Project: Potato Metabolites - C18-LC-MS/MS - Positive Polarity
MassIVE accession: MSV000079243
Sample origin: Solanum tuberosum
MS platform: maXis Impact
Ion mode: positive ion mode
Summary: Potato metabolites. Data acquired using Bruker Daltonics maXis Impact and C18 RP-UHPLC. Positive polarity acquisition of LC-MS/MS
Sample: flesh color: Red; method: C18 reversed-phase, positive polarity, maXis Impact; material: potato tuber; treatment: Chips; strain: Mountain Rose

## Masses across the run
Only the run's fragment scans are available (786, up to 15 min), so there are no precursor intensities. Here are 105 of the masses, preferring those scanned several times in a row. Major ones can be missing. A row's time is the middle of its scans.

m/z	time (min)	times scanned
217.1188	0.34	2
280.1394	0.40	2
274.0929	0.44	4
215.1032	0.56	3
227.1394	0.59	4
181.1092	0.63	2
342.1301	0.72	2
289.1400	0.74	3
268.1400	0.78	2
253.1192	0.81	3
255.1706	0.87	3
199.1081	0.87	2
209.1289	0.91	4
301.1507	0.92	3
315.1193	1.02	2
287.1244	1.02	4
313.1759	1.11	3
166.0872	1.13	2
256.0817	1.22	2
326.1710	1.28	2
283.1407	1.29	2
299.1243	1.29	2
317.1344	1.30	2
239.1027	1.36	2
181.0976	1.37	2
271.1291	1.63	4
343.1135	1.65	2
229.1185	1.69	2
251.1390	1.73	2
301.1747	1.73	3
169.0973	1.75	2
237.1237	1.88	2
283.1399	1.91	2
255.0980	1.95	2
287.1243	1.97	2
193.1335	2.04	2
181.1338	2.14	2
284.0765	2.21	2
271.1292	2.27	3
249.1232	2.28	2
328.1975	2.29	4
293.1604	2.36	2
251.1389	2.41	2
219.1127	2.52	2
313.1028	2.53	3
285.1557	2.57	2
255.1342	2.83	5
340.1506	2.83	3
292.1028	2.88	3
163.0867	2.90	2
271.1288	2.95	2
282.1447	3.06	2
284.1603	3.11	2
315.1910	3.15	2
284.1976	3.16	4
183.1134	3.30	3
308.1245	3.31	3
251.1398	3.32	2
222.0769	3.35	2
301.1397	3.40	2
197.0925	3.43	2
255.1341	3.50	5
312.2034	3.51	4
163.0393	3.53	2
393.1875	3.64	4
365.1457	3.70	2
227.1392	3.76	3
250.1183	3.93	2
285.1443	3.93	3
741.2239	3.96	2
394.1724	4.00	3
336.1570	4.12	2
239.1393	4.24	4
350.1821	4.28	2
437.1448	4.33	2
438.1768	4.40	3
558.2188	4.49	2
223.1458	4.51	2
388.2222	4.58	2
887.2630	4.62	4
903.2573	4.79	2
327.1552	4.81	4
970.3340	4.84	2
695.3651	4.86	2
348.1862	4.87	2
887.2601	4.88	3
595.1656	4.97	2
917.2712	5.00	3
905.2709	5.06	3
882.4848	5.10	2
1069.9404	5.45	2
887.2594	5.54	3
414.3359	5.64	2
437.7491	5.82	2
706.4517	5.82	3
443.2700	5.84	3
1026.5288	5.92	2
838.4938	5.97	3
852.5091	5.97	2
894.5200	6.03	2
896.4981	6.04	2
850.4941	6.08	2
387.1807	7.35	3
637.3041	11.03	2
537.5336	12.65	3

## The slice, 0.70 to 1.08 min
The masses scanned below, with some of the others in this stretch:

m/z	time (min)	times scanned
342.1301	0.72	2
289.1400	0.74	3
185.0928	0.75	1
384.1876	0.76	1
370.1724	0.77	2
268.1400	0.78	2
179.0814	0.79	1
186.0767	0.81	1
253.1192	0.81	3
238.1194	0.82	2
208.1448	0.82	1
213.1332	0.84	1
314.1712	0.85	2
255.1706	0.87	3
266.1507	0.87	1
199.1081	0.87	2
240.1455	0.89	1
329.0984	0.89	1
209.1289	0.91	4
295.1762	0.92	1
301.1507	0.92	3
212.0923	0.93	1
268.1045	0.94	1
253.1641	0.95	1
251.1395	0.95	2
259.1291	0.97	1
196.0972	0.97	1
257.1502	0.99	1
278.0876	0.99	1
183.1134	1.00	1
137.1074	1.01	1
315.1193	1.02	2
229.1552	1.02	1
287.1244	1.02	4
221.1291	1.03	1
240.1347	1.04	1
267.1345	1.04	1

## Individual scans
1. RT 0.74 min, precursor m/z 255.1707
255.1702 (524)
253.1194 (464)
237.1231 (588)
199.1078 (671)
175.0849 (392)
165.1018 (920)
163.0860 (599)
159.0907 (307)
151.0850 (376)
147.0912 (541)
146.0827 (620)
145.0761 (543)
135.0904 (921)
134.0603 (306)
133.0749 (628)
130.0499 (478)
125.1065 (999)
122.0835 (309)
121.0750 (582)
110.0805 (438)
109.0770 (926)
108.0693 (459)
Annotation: Ion formula probably C13H23N2O3+. (p = 0.54).
Peak assignments:
- 108.0693 = C6H8N2+•
- 109.0770 = C6H9N2+
- 121.0750 = C7H9N2+
- 122.0835 = C7H10N2+•
- 125.1065 = C7H13N2+
- 130.0499 = C5H8NO3+
- 133.0749 = C8H9N2+
- 134.0603 = C8H8NO+
- 159.0907 = C10H11N2+
- 165.1018 = C9H13N2O+ loss of C4H10O2
- 199.1078 = C9H15N2O3+ loss of C4H8
- 255.1702 = C13H23N2O3+ precursor

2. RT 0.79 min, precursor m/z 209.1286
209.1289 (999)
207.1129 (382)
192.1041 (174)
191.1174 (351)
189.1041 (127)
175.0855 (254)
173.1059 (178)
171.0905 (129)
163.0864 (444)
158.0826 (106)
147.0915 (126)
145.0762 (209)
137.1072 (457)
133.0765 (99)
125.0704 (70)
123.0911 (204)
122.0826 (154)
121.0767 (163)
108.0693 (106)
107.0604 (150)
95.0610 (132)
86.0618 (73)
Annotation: Composition C11H17N2O2+; not identified further. (p = 0.99).
Peak assignments:
- 95.0610 = C5H7N2+
- 107.0604 = C6H7N2+
- 108.0693 = C6H8N2+•
- 121.0767 = C7H9N2+ loss of C4H8O2
- 122.0826 = C7H10N2+•
- 123.0911 = C7H11N2+ loss of C4H6O2
- 125.0704 = C6H9N2O+ loss of C5H8O
- 133.0765 = C8H9N2+ loss of C3H8O2
- 137.1072 = C8H13N2+ loss of C3H4O2
- 145.0762 = C9H9N2+
- 158.0826 = C10H10N2+•
- 163.0864 = C9H11N2O+ loss of C2H6O
- 173.1059 = C11H13N2+ loss of 2 H2O
- 175.0855 = C10H11N2O+
- 191.1174 = C11H15N2O+ loss of H2O
- 209.1289 = C11H17N2O2+ precursor

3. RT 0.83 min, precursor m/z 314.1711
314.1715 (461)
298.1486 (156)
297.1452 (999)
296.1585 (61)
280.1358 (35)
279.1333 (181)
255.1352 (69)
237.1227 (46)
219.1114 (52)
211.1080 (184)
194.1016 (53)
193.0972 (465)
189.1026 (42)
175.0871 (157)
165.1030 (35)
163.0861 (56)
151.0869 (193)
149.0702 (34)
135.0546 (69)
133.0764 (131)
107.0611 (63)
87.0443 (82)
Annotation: C14H24N3O5+; most likely C14H20N2O5 as [M+NH4]+. No structure assigned. (p = 0.84).
Peak assignments:
- 87.0443 = C4H7O2+
- 107.0611 = C6H7N2+
- 133.0764 = C8H9N2+
- 135.0546 = C7H7N2O+
- 151.0869 = C8H11N2O+
- 163.0861 = C9H11N2O+
- 189.1026 = C11H13N2O+
- 193.0972 = C10H13N2O2+
- 211.1080 = C10H15N2O3+
- 219.1114 = C12H15N2O2+
- 237.1227 = C12H17N2O3+ loss of C2H7NO2
- 255.1352 = C12H19N2O4+ loss of C2H5NO
- 279.1333 = C14H19N2O4+ loss of H2O + NH3
- 296.1585 = C14H22N3O4+ loss of H2O
- 297.1452 = C14H21N2O5+ loss of NH3
- 314.1715 = C14H24N3O5+ precursor

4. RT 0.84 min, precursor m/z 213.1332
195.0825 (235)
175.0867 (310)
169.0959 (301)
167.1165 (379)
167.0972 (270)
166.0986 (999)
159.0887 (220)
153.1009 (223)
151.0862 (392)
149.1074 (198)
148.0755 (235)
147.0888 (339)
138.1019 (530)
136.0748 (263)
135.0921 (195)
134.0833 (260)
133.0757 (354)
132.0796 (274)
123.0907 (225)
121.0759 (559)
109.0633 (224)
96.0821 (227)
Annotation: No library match. No confident formula. Losses from the precursor: C2H5NO2 to 138.1019. Low-mass fragments fit 121.0759 C7H9N2+.

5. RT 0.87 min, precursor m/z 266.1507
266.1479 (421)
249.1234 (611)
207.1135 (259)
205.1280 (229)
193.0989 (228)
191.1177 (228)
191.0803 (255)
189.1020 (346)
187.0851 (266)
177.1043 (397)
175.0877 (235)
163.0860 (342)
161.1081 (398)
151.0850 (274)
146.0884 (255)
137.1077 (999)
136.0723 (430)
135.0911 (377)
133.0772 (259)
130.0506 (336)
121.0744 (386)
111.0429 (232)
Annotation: Ion formula probably C13H20N3O3+. This scan alone may not settle the call. (p = 0.57).
Peak assignments:
- 130.0506 = C5H8NO3+
- 133.0772 = C8H9N2+
- 136.0723 = C3H10N3O3+
- 137.1077 = C8H13N2+
- 161.1081 = C10H13N2+
- 163.0860 = C9H11N2O+
- 175.0877 = C10H11N2O+ loss of C3H9NO2
- 187.0851 = C11H11N2O+
- 189.1020 = C11H13N2O+ loss of C2H7NO2
- 191.0803 = C10H11N2O2+ loss of C3H9NO
- 191.1177 = C11H15N2O+ loss of C2H5NO2
- 207.1135 = C11H15N2O2+ loss of C2H5NO
- 249.1234 = C13H17N2O3+ loss of NH3
- 266.1479 = C13H20N3O3+ precursor

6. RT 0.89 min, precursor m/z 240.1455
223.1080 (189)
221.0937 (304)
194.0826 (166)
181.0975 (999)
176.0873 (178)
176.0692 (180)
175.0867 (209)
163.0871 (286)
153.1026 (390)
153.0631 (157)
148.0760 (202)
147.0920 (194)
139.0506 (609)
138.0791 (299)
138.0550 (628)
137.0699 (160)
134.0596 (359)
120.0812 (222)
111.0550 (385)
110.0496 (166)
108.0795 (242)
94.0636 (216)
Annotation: Ion formula probably C10H18N5O2+. This spectrum alone may not be enough to confirm it. (p = 0.54).
Peak assignments:
- 108.0795 = C7H10N+
- 111.0550 = C5H7N2O+
- 120.0812 = C8H10N+
- 134.0596 = C8H8NO+
- 137.0699 = C7H9N2O+
- 138.0550 = C7H8NO2+
- 138.0791 = C7H10N2O+•
- 139.0506 = C6H7N2O2+
- 153.1026 = C8H13N2O+ loss of C2H5N3O
- 163.0871 = C9H11N2O+ loss of CH7N3O
- 176.0692 = C8H8N4O+•
- 181.0975 = C9H13N2O2+ loss of CH5N3

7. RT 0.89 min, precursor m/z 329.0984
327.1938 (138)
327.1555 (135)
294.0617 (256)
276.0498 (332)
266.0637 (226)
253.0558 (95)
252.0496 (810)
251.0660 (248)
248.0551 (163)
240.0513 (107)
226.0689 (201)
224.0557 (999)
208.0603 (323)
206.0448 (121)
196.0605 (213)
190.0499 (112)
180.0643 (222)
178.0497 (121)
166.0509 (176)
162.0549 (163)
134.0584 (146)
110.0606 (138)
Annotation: C13H17N2O8+; most likely C13H16N2O8 as [M+H]+. No structure assigned. (p = 0.85).
Peak assignments:
- 110.0606 = C6H8NO+
- 162.0549 = C9H8NO2+
- 166.0509 = C8H8NO3+
- 178.0497 = C9H8NO3+
- 180.0643 = C9H10NO3+
- 190.0499 = C10H8NO3+
- 196.0605 = C9H10NO4+
- 206.0448 = C10H8NO4+
- 208.0603 = C10H10NO4+
- 224.0557 = C10H10NO5+
- 240.0513 = C10H10NO6+ loss of C3H7NO2
- 248.0551 = C12H10NO5+
- 251.0660 = C11H11N2O5+ loss of C2H6O3
- 252.0496 = C11H10NO6+ loss of C2H7NO2
- 266.0637 = C12H12NO6+ loss of CH5NO2
- 276.0498 = C13H10NO6+ loss of 2 H2O + NH3
- 294.0617 = C13H12NO7+ loss of H2O + NH3

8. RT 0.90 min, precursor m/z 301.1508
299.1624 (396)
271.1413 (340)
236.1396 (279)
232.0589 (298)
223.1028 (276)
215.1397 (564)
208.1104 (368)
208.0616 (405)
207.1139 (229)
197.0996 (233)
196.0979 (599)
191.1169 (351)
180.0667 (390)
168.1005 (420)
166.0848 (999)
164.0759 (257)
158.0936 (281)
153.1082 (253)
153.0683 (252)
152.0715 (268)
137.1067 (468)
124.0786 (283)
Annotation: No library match. Tentative formulas, best first: C12H21N4O5+, score 0.15. Losses from the precursor: CH2O to 271.1413, C6H6 to 223.1028. Low-mass fragments fit 152.0715 C8H10NO2+, 137.1067 C8H13N2+.

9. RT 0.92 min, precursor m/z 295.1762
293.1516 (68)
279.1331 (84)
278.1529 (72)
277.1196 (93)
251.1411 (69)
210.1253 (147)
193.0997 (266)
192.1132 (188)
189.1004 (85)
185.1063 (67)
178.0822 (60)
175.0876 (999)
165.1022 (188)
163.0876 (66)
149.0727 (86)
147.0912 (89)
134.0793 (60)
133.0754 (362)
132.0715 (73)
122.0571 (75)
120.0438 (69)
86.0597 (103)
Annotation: Ion formula probably C14H23N4O3+. (p = 0.55).
Peak assignments:
- 86.0597 = C4H8NO+
- 120.0438 = C7H6NO+
- 133.0754 = C8H9N2+
- 163.0876 = C9H11N2O+
- 165.1022 = C9H13N2O+
- 175.0876 = C10H11N2O+
- 185.1063 = C12H13N2+
- 192.1132 = C10H14N3O+
- 210.1253 = C12H18O3+•

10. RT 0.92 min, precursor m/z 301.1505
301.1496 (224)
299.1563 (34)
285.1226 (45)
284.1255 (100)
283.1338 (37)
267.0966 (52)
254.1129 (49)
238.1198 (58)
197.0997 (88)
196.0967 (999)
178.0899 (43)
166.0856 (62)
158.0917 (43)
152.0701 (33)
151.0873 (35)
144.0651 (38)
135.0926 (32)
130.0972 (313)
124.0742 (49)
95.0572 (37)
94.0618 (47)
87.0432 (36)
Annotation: Ion formula probably C12H21N4O5+. (p = 0.57). Class: Carboxylic acids and derivatives.
Peak assignments:
- 130.0972 = C5H12N3O+
- 158.0917 = C6H12N3O2+
- 166.0856 = C9H12NO2+
- 196.0967 = C10H14NO3+
- 238.1198 = C11H16N3O3+ loss of CH5NO2
- 254.1129 = C11H16N3O4+ loss of CH5NO
- 284.1255 = C12H18N3O5+ loss of NH3
- 301.1496 = C12H21N4O5+ precursor

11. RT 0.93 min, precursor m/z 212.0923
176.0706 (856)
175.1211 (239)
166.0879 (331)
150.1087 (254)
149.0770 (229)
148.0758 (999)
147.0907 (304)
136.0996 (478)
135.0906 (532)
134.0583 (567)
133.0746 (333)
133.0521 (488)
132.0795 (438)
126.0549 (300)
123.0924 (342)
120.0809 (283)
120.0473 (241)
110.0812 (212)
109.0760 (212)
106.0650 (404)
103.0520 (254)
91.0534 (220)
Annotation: Composition C10H14NO4+; not identified further.

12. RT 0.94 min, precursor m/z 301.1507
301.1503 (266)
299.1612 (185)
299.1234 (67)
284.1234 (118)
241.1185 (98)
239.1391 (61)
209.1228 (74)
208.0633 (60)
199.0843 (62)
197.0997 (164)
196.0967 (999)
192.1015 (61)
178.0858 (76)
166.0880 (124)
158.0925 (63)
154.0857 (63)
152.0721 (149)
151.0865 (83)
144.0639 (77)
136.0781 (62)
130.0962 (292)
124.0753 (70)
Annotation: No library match. Tentative formulas, best first: C12H21N4O5+, score 0.65. If right, neutral C12H20N4O5, [M+H]+. Under C12H21N4O5+: peaks explained: 284.1234 C12H18N3O5+, 241.1185 C11H17N2O4+, 209.1228 C6H17N4O4+, 196.0967 C10H14NO3+, 192.1015 C11H14NO2+, 178.0858 C10H12NO2+, 158.0925 C6H12N3O2+, 154.0857 C8H12NO2+, 151.0865 C8H11N2O+, 130.0962 C5H12N3O+, 124.0753 C7H10NO+. Losses from the precursor: NH3 to 284.1234.

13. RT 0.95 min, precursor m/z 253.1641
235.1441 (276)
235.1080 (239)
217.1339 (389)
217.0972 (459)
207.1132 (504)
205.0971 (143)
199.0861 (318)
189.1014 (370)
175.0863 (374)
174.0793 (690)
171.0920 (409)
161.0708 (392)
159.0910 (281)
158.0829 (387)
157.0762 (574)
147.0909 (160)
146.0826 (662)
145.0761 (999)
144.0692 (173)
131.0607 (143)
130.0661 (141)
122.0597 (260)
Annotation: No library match. No confident formula.

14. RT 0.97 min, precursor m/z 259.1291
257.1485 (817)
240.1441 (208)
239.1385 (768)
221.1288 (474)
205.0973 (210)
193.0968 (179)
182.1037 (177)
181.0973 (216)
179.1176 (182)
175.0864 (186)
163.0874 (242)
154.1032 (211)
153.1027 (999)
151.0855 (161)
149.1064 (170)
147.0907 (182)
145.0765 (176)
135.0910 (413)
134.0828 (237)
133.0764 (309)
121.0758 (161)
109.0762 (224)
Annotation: Ion formula probably C11H19N2O5+. (p = 0.52).
Peak assignments:
- 109.0762 = C6H9N2+
- 121.0758 = C7H9N2+
- 133.0764 = C8H9N2+
- 134.0828 = C8H10N2+•
- 145.0765 = C9H9N2+
- 149.1064 = C9H13N2+
- 151.0855 = C8H11N2O+
- 153.1027 = C8H13N2O+
- 163.0874 = C9H11N2O+
- 175.0864 = C10H11N2O+
- 179.1176 = C10H15N2O+ loss of CH4O4
- 181.0973 = C9H13N2O2+ loss of C2H6O3
- 182.1037 = C9H14N2O2+•
- 193.0968 = C10H13N2O2+
- 205.0973 = C11H13N2O2+ loss of 3 H2O

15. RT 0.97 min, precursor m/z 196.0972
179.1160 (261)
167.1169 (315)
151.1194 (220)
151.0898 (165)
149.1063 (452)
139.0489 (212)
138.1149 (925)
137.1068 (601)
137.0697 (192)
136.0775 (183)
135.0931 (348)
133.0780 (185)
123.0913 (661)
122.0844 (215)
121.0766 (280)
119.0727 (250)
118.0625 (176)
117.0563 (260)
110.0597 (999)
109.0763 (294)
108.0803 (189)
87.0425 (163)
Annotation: Ion formula probably C10H14NO3+. Much of the strong signal is not assigned to this ion.

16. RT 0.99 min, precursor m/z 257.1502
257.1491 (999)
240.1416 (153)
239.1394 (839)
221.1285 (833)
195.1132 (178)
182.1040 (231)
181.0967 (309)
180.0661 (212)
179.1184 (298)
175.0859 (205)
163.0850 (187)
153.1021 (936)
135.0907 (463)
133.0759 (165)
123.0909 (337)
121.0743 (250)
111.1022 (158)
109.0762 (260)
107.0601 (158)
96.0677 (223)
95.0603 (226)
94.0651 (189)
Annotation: Ion formula probably C12H21N2O4+. (p = 0.64).
Peak assignments:
- 94.0651 = C6H8N+
- 95.0603 = C5H7N2+
- 107.0601 = C6H7N2+
- 109.0762 = C6H9N2+
- 123.0909 = C7H11N2+
- 133.0759 = C8H9N2+
- 153.1021 = C8H13N2O+
- 175.0859 = C10H11N2O+
- 179.1184 = C10H15N2O+ loss of C2H6O3
- 180.0661 = C9H10NO3+
- 181.0967 = C9H13N2O2+ loss of C3H8O2
- 182.1040 = C9H14N2O2+•
- 195.1132 = C10H15N2O2+ loss of C2H6O2
- 221.1285 = C12H17N2O2+ loss of 2 H2O
- 239.1394 = C12H19N2O3+ loss of H2O
- 257.1491 = C12H21N2O4+ precursor
Possible structures for C12H20N2O4 [M+H]+ (probability):
- 4-[5-(3,4-dihydroxybutyl)pyrazin-2-yl]butane-1,2-diol, OCC(O)CCc1cnc(CCC(O)CO)cn1: 0.12
- not listed: 0.88

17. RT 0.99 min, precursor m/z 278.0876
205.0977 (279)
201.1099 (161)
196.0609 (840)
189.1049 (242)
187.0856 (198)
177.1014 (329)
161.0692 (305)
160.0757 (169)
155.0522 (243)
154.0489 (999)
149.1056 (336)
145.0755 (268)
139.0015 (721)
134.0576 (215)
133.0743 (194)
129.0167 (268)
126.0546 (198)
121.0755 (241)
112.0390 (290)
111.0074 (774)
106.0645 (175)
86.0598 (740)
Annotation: C10H16NO8+; most likely C10H15NO8 as [M+H]+. No structure assigned. This scan alone may not settle the call. (p = 0.75).
Peak assignments:
- 86.0598 = C4H8NO+
- 106.0645 = C7H8N+
- 111.0074 = C5H3O3+
- 112.0390 = C5H6NO2+
- 126.0546 = C6H8NO2+
- 154.0489 = C7H8NO3+
- 196.0609 = C9H10NO4+

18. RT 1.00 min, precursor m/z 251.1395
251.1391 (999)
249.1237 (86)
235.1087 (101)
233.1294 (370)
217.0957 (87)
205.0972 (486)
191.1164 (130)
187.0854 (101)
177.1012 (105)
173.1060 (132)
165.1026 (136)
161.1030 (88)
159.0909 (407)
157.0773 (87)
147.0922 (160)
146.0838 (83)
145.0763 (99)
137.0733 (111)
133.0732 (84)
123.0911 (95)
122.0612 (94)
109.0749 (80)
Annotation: C13H19N2O3+; most likely C13H18N2O3 as [M+H]+. No structure assigned. (p = 0.73).
Peak assignments:
- 109.0749 = C6H9N2+
- 123.0911 = C7H11N2+
- 145.0763 = C9H9N2+
- 146.0838 = C9H10N2+•
- 159.0909 = C10H11N2+ loss of C3H8O3
- 165.1026 = C9H13N2O+ loss of C4H6O2
- 173.1060 = C11H13N2+ loss of C2H6O3
- 177.1012 = C10H13N2O+ loss of C3H6O2
- 187.0854 = C11H11N2O+
- 191.1164 = C11H15N2O+ loss of C2H4O2
- 205.0972 = C11H13N2O2+ loss of C2H6O
- 217.0957 = C12H13N2O2+
- 233.1294 = C13H17N2O2+ loss of H2O
- 235.1087 = C12H15N2O3+ loss of CH4
- 251.1391 = C13H19N2O3+ precursor

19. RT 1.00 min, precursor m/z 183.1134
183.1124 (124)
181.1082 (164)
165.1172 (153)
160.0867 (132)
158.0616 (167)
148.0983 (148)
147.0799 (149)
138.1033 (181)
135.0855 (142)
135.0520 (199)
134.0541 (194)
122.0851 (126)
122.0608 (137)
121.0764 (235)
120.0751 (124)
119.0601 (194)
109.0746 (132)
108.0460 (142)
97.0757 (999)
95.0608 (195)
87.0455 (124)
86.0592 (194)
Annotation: C9H15N2O2+; most likely C9H14N2O2 as [M+H]+. No structure assigned.

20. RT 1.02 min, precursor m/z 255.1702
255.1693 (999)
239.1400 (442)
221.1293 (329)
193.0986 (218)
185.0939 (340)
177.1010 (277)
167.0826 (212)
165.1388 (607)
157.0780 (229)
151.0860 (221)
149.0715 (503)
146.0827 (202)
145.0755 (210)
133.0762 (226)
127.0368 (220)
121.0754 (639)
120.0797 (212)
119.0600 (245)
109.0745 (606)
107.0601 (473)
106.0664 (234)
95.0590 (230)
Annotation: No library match. No confident formula. Low-mass fragments fit 165.1388 C10H17N2+, 107.0601 C6H7N2+.

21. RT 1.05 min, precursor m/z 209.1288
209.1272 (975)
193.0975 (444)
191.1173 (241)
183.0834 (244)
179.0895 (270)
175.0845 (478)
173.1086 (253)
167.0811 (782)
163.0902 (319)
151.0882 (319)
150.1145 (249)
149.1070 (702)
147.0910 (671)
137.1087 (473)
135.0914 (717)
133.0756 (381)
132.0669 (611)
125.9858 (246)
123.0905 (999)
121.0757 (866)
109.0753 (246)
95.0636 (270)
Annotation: Ion formula probably C11H17N2O2+. (p = 0.85).
Peak assignments:
- 109.0753 = C6H9N2+
- 121.0757 = C7H9N2+ loss of C4H8O2
- 123.0905 = C7H11N2+ loss of C4H6O2
- 132.0669 = C8H8N2+•
- 133.0756 = C8H9N2+ loss of C3H8O2
- 149.1070 = C9H13N2+ loss of C2H4O2
- 150.1145 = C9H14N2+•
- 167.0811 = C8H11N2O2+ loss of C3H6
- 191.1173 = C11H15N2O+ loss of H2O
- 193.0975 = C10H13N2O2+ loss of CH4
- 209.1272 = C11H17N2O2+ precursor

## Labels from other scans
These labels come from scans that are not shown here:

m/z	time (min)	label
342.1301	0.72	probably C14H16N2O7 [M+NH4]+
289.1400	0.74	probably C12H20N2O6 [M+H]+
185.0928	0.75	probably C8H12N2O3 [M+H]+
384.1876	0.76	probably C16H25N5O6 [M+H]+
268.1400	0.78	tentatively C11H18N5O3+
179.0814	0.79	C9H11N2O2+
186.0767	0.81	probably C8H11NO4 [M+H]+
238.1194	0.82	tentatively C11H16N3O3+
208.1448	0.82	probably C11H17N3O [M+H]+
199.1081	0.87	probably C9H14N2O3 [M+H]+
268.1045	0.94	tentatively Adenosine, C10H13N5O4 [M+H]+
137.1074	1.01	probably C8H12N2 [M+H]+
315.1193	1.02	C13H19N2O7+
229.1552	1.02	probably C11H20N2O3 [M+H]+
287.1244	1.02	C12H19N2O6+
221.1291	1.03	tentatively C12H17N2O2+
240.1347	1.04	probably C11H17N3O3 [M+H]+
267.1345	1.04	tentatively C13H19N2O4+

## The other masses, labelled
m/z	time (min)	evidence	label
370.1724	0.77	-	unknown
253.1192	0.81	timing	probably [M+H-2H2O]+ of the molecule that gives 289.1400 (C12H20N2O6)
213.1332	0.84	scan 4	unknown
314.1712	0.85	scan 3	probably C14H20N2O5 [M+NH4]+
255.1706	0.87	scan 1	tentatively C13H23N2O3+
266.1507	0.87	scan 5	tentatively C13H20N3O3+
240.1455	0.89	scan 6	tentatively C10H18N5O2+
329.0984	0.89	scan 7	probably C13H16N2O8 [M+H]+
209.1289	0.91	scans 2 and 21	C11H17N2O2+
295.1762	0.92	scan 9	tentatively C14H23N4O3+
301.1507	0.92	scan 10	tentatively C12H21N4O5+
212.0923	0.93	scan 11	probably C10H14NO4+
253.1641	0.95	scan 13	unknown
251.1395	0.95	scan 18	probably C13H18N2O3 [M+H]+
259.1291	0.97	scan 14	tentatively C11H19N2O5+
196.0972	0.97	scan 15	tentatively C10H14NO3+ (the spectrum may be mixed)
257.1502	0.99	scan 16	tentatively C12H21N2O4+
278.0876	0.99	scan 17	probably C10H15NO8 [M+H]+
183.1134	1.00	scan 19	probably C9H14N2O2 [M+H]+

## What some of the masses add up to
- At 0.74 min, 2 masses probably come from one molecule, C12H20N2O6: 289.1400 [M+H]+ and 253.1192 [M+H-2H2O]+.